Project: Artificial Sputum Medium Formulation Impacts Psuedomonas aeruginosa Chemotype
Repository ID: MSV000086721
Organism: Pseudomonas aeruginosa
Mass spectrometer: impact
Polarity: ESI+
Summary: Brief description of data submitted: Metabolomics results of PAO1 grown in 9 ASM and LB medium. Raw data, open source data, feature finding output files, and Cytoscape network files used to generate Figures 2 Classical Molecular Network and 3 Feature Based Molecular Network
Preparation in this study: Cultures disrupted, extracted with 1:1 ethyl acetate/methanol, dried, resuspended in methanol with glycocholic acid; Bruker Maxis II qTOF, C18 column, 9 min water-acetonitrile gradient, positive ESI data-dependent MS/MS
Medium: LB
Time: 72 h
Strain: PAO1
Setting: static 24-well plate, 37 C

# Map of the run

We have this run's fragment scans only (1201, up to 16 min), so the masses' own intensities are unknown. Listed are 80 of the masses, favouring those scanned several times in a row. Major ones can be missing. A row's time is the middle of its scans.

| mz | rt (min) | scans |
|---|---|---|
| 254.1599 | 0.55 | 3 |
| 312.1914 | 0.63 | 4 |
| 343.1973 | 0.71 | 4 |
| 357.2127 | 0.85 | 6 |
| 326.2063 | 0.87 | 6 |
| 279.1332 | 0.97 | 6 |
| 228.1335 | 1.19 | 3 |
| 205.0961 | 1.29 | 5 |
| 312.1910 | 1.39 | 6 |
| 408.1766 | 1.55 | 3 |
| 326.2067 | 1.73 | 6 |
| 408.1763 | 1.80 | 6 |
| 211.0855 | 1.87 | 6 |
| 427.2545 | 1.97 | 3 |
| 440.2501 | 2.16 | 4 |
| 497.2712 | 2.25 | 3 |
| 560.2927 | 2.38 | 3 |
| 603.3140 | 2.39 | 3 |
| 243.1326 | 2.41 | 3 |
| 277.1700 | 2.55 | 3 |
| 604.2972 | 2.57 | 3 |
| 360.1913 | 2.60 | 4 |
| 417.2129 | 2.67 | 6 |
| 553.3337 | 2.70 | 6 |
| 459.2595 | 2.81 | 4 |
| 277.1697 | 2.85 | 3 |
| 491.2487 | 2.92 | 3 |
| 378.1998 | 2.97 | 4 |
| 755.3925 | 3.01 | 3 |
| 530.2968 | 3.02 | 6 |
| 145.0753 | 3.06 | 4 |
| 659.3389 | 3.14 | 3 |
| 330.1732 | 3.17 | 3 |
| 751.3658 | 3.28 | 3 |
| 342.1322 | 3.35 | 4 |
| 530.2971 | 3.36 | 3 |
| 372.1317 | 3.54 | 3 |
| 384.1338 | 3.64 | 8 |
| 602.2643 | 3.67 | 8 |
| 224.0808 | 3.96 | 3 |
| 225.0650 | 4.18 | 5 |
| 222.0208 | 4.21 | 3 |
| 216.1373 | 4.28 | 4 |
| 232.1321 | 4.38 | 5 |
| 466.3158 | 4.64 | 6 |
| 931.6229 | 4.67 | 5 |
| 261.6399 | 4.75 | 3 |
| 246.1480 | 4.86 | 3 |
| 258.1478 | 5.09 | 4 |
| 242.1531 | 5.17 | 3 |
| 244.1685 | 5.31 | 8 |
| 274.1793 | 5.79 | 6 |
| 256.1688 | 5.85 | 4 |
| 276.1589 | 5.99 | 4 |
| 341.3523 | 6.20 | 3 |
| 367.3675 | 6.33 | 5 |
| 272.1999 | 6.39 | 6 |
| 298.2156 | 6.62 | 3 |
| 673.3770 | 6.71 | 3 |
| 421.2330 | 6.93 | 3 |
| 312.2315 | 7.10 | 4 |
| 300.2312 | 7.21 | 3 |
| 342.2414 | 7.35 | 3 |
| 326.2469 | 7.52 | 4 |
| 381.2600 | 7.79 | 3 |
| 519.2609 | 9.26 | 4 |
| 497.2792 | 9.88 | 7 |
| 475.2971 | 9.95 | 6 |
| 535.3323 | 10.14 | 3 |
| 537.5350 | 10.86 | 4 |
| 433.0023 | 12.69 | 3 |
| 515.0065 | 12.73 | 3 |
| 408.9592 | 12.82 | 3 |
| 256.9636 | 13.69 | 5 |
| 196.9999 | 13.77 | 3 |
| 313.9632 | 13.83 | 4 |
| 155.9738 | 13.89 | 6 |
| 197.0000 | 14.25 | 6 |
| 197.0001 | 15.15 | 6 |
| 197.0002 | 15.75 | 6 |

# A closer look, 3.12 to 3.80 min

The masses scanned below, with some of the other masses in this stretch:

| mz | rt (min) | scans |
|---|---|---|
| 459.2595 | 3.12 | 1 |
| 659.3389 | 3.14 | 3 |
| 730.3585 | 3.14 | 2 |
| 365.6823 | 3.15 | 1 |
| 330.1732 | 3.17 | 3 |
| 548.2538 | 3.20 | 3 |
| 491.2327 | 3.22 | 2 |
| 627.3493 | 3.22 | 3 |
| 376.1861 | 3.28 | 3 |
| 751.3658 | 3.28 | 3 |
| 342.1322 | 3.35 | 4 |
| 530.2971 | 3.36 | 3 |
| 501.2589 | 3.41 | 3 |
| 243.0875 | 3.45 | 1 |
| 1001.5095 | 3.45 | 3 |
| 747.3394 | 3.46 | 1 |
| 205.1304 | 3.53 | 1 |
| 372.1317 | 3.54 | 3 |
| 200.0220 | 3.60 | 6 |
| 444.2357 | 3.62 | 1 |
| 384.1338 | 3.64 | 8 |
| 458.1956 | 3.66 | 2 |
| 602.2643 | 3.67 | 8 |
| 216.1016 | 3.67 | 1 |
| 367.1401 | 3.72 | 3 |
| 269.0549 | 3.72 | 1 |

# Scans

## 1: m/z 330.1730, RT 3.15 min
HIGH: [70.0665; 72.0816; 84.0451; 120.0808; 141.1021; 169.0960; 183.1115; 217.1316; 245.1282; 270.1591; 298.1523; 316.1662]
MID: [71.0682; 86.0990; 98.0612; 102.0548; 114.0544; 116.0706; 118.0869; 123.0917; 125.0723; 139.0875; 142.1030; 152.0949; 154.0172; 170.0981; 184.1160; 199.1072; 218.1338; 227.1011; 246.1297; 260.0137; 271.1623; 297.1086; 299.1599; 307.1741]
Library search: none. No confident formula. Small ions: 141.1021 C7H13N2O+, 123.0917 C7H11N2+, 120.0808 C8H10N+, 116.0706 C5H10NO2+, 114.0544 C5H8NO2+, 102.0548 C4H8NO2+.

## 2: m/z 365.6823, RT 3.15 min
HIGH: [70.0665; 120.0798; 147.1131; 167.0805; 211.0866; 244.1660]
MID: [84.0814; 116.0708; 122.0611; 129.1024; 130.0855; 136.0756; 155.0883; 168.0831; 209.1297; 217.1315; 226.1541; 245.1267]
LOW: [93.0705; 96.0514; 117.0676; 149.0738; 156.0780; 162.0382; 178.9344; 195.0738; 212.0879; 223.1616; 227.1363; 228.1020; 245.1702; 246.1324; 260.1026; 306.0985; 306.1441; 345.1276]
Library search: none. No confident formula. Small ions: 136.0756 C8H10NO+, 129.1024 C6H13N2O+, 120.0798 C8H10N+, 116.0708 C5H10NO2+.

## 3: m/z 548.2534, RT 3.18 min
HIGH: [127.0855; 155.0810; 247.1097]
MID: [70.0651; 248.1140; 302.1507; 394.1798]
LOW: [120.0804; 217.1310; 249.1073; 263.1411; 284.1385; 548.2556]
C26H38N5O6S+; most likely C26H37N5O6S as [M+H]+. No structure assigned. Class: Polypeptides.
Ranked candidates for C26H37N5O6S [M+H]+: CSCCC(NC(=O)C1CCCN1C(=O)C(Cc1ccccc1)NC(=O)C1CCCN1C(=O)CN)C(=O)O (in silico) 0.22; something else 0.78
Fragment ions: 548.2556: C26H38N5O6S+ (precursor); 249.1073: C9H17N2O6+; 155.0810: C7H11N2O2+; 127.0855: C6H11N2O+; 120.0804: C8H10N+; 70.0651: C4H8N+

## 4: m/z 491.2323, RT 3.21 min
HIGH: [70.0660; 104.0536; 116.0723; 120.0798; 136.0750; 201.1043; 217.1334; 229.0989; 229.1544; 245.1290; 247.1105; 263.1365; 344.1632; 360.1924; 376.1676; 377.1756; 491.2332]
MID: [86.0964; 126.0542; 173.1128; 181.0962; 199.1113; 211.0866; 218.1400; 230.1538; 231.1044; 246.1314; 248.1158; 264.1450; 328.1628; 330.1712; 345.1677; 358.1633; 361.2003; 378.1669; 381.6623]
C24H35N4O5S+; most likely C24H34N4O5S as [M+H]+. No structure assigned. Class: Polypeptides.
Ranked candidates for C24H34N4O5S [M+H]+: CSCCC(N)C(=O)N1CCCC1C(=O)NC(Cc1ccccc1)C(=O)N1CCCC1C(=O)O (in silico) 0.22; something else 0.78
Fragment ions: 491.2332: C24H35N4O5S+ (precursor); 376.1676: C19H26N3O3S+; 358.1633: C20H24NO5+; 330.1712: C16H28NO4S+; 328.1628: C18H22N3O3+; 264.1450: C14H20N2O3+•; 230.1538: C15H20NO+; 229.1544: C11H21N2O3+; 229.0989: C10H17N2O2S+; 218.1400: C13H18N2O+•; 217.1334: C13H17N2O+; 201.1043: C9H17N2OS+; 199.1113: C14H15O+; 181.0962: C9H13N2O2+; 136.0750: C8H10NO+; 126.0542: C6H8NO2+; 120.0798: C8H10N+; 86.0964: C5H12N+

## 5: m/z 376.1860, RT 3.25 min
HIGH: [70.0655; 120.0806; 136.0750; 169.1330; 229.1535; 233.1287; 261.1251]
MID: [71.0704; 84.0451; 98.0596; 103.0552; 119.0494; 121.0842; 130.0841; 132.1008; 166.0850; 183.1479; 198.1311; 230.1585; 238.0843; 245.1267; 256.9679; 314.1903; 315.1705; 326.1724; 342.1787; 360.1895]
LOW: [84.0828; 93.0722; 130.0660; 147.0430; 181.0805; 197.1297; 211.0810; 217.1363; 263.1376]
Tentative composition C19H26N3O5+. This ion alone may not settle the call.
Fragment ions: 315.1705: C18H23N2O3+; 263.1376: C14H19N2O3+; 261.1251: C17H15N3+•; 245.1267: C14H17N2O2+; 233.1287: C13H17N2O2+; 229.1535: C11H21N2O3+; 183.1479: C10H19N2O+; 169.1330: C9H17N2O+; 166.0850: C9H12NO2+; 136.0750: C8H10NO+; 132.1008: C6H14NO2+; 120.0806: C8H10N+; 119.0494: C8H7O+; 98.0596: C5H8NO+; 70.0655: C4H8N+

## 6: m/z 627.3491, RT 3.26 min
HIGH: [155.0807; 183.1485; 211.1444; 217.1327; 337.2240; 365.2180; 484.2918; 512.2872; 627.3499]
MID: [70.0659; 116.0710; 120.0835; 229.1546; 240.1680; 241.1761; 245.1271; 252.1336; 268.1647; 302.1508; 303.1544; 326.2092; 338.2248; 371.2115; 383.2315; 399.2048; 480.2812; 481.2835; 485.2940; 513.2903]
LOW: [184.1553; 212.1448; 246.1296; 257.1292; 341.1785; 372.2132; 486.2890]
C32H47N6O7+; most likely C32H46N6O7 as [M+H]+. No structure assigned. Class: Polypeptides.
Ranked candidates for C32H46N6O7 [M+H]+: CCC(C)C(NC(=O)C1CCCN1C(=O)CNC(=O)C1CCCN1C(=O)C(N)Cc1ccccc1)C(=O)N1CCCC1C(=O)O (in silico) 0.07; CC(C)CC(NC(=O)C1CCCN1C(=O)CNC(=O)C1CCCN1C(=O)C(N)Cc1ccccc1)C(=O)N1CCCC1C(=O)O (in silico) 0.05; something else 0.88
Fragment ions: 627.3499: C32H47N6O7+ (precursor); 486.2890: C22H40N5O7+; 480.2812: C23H38N5O6+; 383.2315: C23H31N2O3+; 371.2115: C25H27N2O+; 365.2180: C18H29N4O4+; 268.1647: C13H22N3O3+; 252.1336: C12H18N3O3+; 245.1271: C14H17N2O2+; 241.1761: C10H21N6O+; 240.1680: C10H20N6O+•; 229.1546: C11H21N2O3+; 217.1327: C13H17N2O+; 211.1444: C11H19N2O2+; 184.1553: C8H18N5+; 183.1485: C10H19N2O+; 155.0807: C7H11N2O2+; 116.0710: C5H10NO2+; 70.0659: C4H8N+

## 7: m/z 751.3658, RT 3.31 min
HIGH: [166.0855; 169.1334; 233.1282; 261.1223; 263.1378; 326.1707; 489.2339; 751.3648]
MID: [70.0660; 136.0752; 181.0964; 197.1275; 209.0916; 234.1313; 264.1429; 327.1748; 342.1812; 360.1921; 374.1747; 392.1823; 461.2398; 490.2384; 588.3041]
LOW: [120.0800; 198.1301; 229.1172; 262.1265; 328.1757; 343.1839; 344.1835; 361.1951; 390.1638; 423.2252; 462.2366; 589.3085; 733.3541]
Likely CC(C)C(NC(=O)C1CCCN1C(=O)C(N)Cc1ccc(O)cc1)C(=O)NC(CCC(=O)O)C(=O)N1CCCC1C(=O)NC(Cc1ccccc1)C(=O)O or a close isomer (C38H50N6O10, [M+H]+). Class: Carboxylic acids and derivatives.
Fragment ions: 751.3648: C38H51N6O10+ (precursor); 588.3041: C34H42N3O6+; 489.2339: C24H33N4O7+; 390.1638: C19H24N3O6+; 342.1812: C19H24N3O3+; 326.1707: C15H24N3O5+; 263.1378: C14H19N2O3+; 261.1223: C14H17N2O3+; 233.1282: C13H17N2O2+; 209.0916: C10H13N2O3+; 197.1275: C10H17N2O2+; 181.0964: C9H13N2O2+; 169.1334: C9H17N2O+; 166.0855: C9H12NO2+; 136.0752: C8H10NO+

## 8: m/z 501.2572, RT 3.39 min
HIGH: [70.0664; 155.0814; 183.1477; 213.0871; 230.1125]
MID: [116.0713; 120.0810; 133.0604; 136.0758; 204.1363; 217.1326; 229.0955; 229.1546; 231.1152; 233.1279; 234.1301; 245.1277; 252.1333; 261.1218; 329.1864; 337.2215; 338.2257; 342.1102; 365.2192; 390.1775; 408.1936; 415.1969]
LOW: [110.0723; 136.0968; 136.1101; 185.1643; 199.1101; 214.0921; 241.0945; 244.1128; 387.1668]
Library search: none. No confident formula. Small ions: 136.0758 C8H10NO+, 120.0810 C8H10N+.

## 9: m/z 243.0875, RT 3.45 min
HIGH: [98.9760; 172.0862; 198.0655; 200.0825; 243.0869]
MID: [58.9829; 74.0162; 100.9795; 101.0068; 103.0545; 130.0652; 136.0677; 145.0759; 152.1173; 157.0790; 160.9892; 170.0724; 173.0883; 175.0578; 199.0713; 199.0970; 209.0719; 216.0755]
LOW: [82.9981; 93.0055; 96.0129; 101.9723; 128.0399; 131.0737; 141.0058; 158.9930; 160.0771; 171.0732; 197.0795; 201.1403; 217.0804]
Likely lumichrome, Cc1cc2nc3[nH]c(=O)[nH]c(=O)c3nc2cc1C (C12H10N4O2, [M+H]+). Class: Pteridines and derivatives.
Ranked candidates for C12H10N4O2 [M+H]+: lumichrome, Cc1cc2nc3[nH]c(=O)[nH]c(=O)c3nc2cc1C 0.89; something else 0.11
Fragment ions: 243.0869: C12H11N4O2+ (precursor); 216.0755: C11H10N3O2+; 199.0970: C11H11N4+; 198.0655: C11H8N3O+; 172.0862: C10H10N3+; 145.0759: C9H9N2+; 130.0652: C9H8N+; 103.0545: C8H7+

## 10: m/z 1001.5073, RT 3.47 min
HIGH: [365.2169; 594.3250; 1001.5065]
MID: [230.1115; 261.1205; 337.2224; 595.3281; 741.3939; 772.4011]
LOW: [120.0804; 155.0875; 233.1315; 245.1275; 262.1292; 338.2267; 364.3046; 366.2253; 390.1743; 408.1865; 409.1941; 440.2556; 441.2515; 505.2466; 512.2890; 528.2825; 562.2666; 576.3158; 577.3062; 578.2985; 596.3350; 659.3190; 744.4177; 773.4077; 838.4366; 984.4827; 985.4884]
[M+H]+ of C50H68N10O12; a weak lead is CCC(C)C(NC(=O)C1CCCN1C(=O)CNC(=O)C1CCCN1C(=O)C(Cc1ccccc1)NC(=O)C1CCCN1C(=O)C(N)Cc1ccc(O)cc1)C(=O)N1CCCC1C(=O)NC(CC(N)=O)C(=O)O or something close to it. Class: Carboxylic acids and derivatives.
Ranked candidates for C50H68N10O12 [M+H]+: CCC(C)C(NC(=O)C1CCCN1C(=O)CNC(=O)C1CCCN1C(=O)C(Cc1ccccc1)NC(=O)C1CCCN1C(=O)C(N)Cc1ccc(O)cc1)C(=O)N1CCCC1C(=O)NC(CC(N)=O)C(=O)O 0.26; something else 0.74
Fragment ions: 1001.5065: C50H69N10O12+ (precursor); 984.4827: C50H66N9O12+; 262.1292: C12H16N5O2+; 261.1205: C10H13N8O+; 245.1275: C14H17N2O2+; 233.1315: C18H17+; 230.1115: C7H14N6O3+•; 120.0804: C8H10N+

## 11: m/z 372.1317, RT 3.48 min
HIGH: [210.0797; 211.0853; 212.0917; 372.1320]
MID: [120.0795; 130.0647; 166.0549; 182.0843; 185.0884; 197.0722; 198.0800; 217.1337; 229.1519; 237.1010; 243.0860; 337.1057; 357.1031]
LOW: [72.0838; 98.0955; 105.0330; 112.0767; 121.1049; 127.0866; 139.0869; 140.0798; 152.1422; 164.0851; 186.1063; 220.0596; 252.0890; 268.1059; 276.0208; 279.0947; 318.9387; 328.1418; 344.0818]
[M+H]+ of C20H16F3N3O; best candidate, uncertain: O=C(Nc1cccc(C(F)(F)F)c1)c1ccccc1NCc1ccncc1. A better scan would help confirm this.
Ranked candidates for C20H16F3N3O [M+H]+: O=C(Nc1cccc(C(F)(F)F)c1)c1ccccc1NCc1ccncc1 0.63; something else 0.37
Fragment ions: 372.1320: C20H17F3N3O+ (precursor); 237.1010: C15H13N2O+; 211.0853: C13H11N2O+; 182.0843: C9H11FN2O+•; 130.0647: C9H8N+; 127.0866: C6H11N2O+; 120.0795: C8H10N+; 105.0330: C7H5O+

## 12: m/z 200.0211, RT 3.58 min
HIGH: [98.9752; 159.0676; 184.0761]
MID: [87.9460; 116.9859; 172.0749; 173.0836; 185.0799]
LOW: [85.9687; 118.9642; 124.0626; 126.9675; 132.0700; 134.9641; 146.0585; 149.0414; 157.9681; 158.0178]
Likely calcium adduct ion: CaC6H10NO4+.

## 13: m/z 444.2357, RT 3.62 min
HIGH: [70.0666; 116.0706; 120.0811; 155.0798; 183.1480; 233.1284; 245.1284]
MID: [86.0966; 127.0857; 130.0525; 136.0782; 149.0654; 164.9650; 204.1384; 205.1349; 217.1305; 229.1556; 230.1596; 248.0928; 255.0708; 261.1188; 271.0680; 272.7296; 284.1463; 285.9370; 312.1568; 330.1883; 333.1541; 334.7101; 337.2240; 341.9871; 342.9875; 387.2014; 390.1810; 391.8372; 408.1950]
Tentative composition C25H34NO6+.

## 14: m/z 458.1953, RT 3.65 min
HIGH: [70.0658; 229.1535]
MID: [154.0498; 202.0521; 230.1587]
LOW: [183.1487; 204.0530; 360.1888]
C20H32N3O7S+; most likely C20H31N3O7S as [M+H]+. No structure assigned. Class: Carboxylic acids and derivatives. A better scan would help confirm this.
Fragment ions: 229.1535: C11H21N2O3+; 202.0521: C8H12NO3S+; 183.1487: C10H19N2O+; 154.0498: C7H8NO3+; 70.0658: C4H8N+

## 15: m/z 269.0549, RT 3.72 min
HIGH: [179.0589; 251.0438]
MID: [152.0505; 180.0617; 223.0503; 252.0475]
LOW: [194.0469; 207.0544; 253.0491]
Likely Phenazine-1,6-dicarboxylic acid, O=C(O)c1cccc2nc3c(C(=O)O)cccc3nc12 (C14H8N2O4, [M+H]+). Class: Diazanaphthalenes.
Ranked candidates for C14H8N2O4 [M+H]+: Phenazine-1,6-dicarboxylic acid, O=C(O)c1cccc2nc3c(C(=O)O)cccc3nc12 0.78; something else 0.22
Fragment ions: 223.0503: C13H7N2O2+; 207.0544: C13H7N2O+; 179.0589: C12H7N2+

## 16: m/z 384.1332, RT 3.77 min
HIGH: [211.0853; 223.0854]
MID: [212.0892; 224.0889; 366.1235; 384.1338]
Tentative composition C23H18N3O3+. A better scan would help confirm this.
Fragment ions: 384.1338: C23H18N3O3+ (precursor); 366.1235: C23H16N3O2+; 223.0854: C14H11N2O+; 211.0853: C13H11N2O+

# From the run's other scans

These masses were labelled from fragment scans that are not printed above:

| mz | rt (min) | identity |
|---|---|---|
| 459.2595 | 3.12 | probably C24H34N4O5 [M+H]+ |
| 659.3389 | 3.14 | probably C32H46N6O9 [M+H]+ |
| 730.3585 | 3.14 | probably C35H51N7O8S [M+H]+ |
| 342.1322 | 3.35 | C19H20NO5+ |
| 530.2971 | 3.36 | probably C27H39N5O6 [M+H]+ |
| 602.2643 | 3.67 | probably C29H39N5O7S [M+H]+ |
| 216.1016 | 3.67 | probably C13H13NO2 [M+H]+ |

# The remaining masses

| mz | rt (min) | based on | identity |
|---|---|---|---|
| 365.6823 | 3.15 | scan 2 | unassigned |
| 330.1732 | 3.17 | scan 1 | unassigned |
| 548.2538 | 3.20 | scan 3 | probably C26H37N5O6S [M+H]+ |
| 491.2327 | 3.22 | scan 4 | probably C24H34N4O5S [M+H]+ |
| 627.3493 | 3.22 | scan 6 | probably C32H46N6O7 [M+H]+ |
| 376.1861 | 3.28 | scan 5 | tentatively C19H26N3O5+ |
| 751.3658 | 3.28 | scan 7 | likely CC(C)C(NC(=O)C1CCCN1C(=O)C(N)Cc1ccc(O)cc1)C(=O)NC(CCC(=O)O)C(=O)N1CCCC1C(=O)NC(Cc1ccccc1)C(=O)O or an isomer, C38H50N6O10 [M+H]+ |
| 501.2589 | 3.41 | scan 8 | unassigned |
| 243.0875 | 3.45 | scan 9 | likely lumichrome, C12H10N4O2 [M+H]+ |
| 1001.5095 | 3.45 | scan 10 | tentatively CCC(C)C(NC(=O)C1CCCN1C(=O)CNC(=O)C1CCCN1C(=O)C(Cc1ccccc1)NC(=O)C1CCCN1C(=O)C(N)Cc1ccc(O)cc1)C(=O)N1CCCC1C(=O)NC(CC(N)=O)C(=O)O or an isomer, C50H68N10O12 [M+H]+ |
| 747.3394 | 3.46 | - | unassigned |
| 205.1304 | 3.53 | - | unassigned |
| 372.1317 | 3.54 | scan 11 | tentatively O=C(Nc1cccc(C(F)(F)F)c1)c1ccccc1NCc1ccncc1, C20H16F3N3O [M+H]+ |
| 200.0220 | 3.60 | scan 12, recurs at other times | probably a calcium adduct ion (perhaps background, or a peak's tail) |
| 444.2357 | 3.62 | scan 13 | tentatively C25H34NO6+ |
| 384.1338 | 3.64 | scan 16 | tentatively C23H18N3O3+ |
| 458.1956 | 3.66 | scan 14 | probably C20H31N3O7S [M+H]+ |
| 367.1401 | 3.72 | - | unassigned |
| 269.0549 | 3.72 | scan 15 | likely Phenazine-1,6-dicarboxylic acid, C14H8N2O4 [M+H]+ |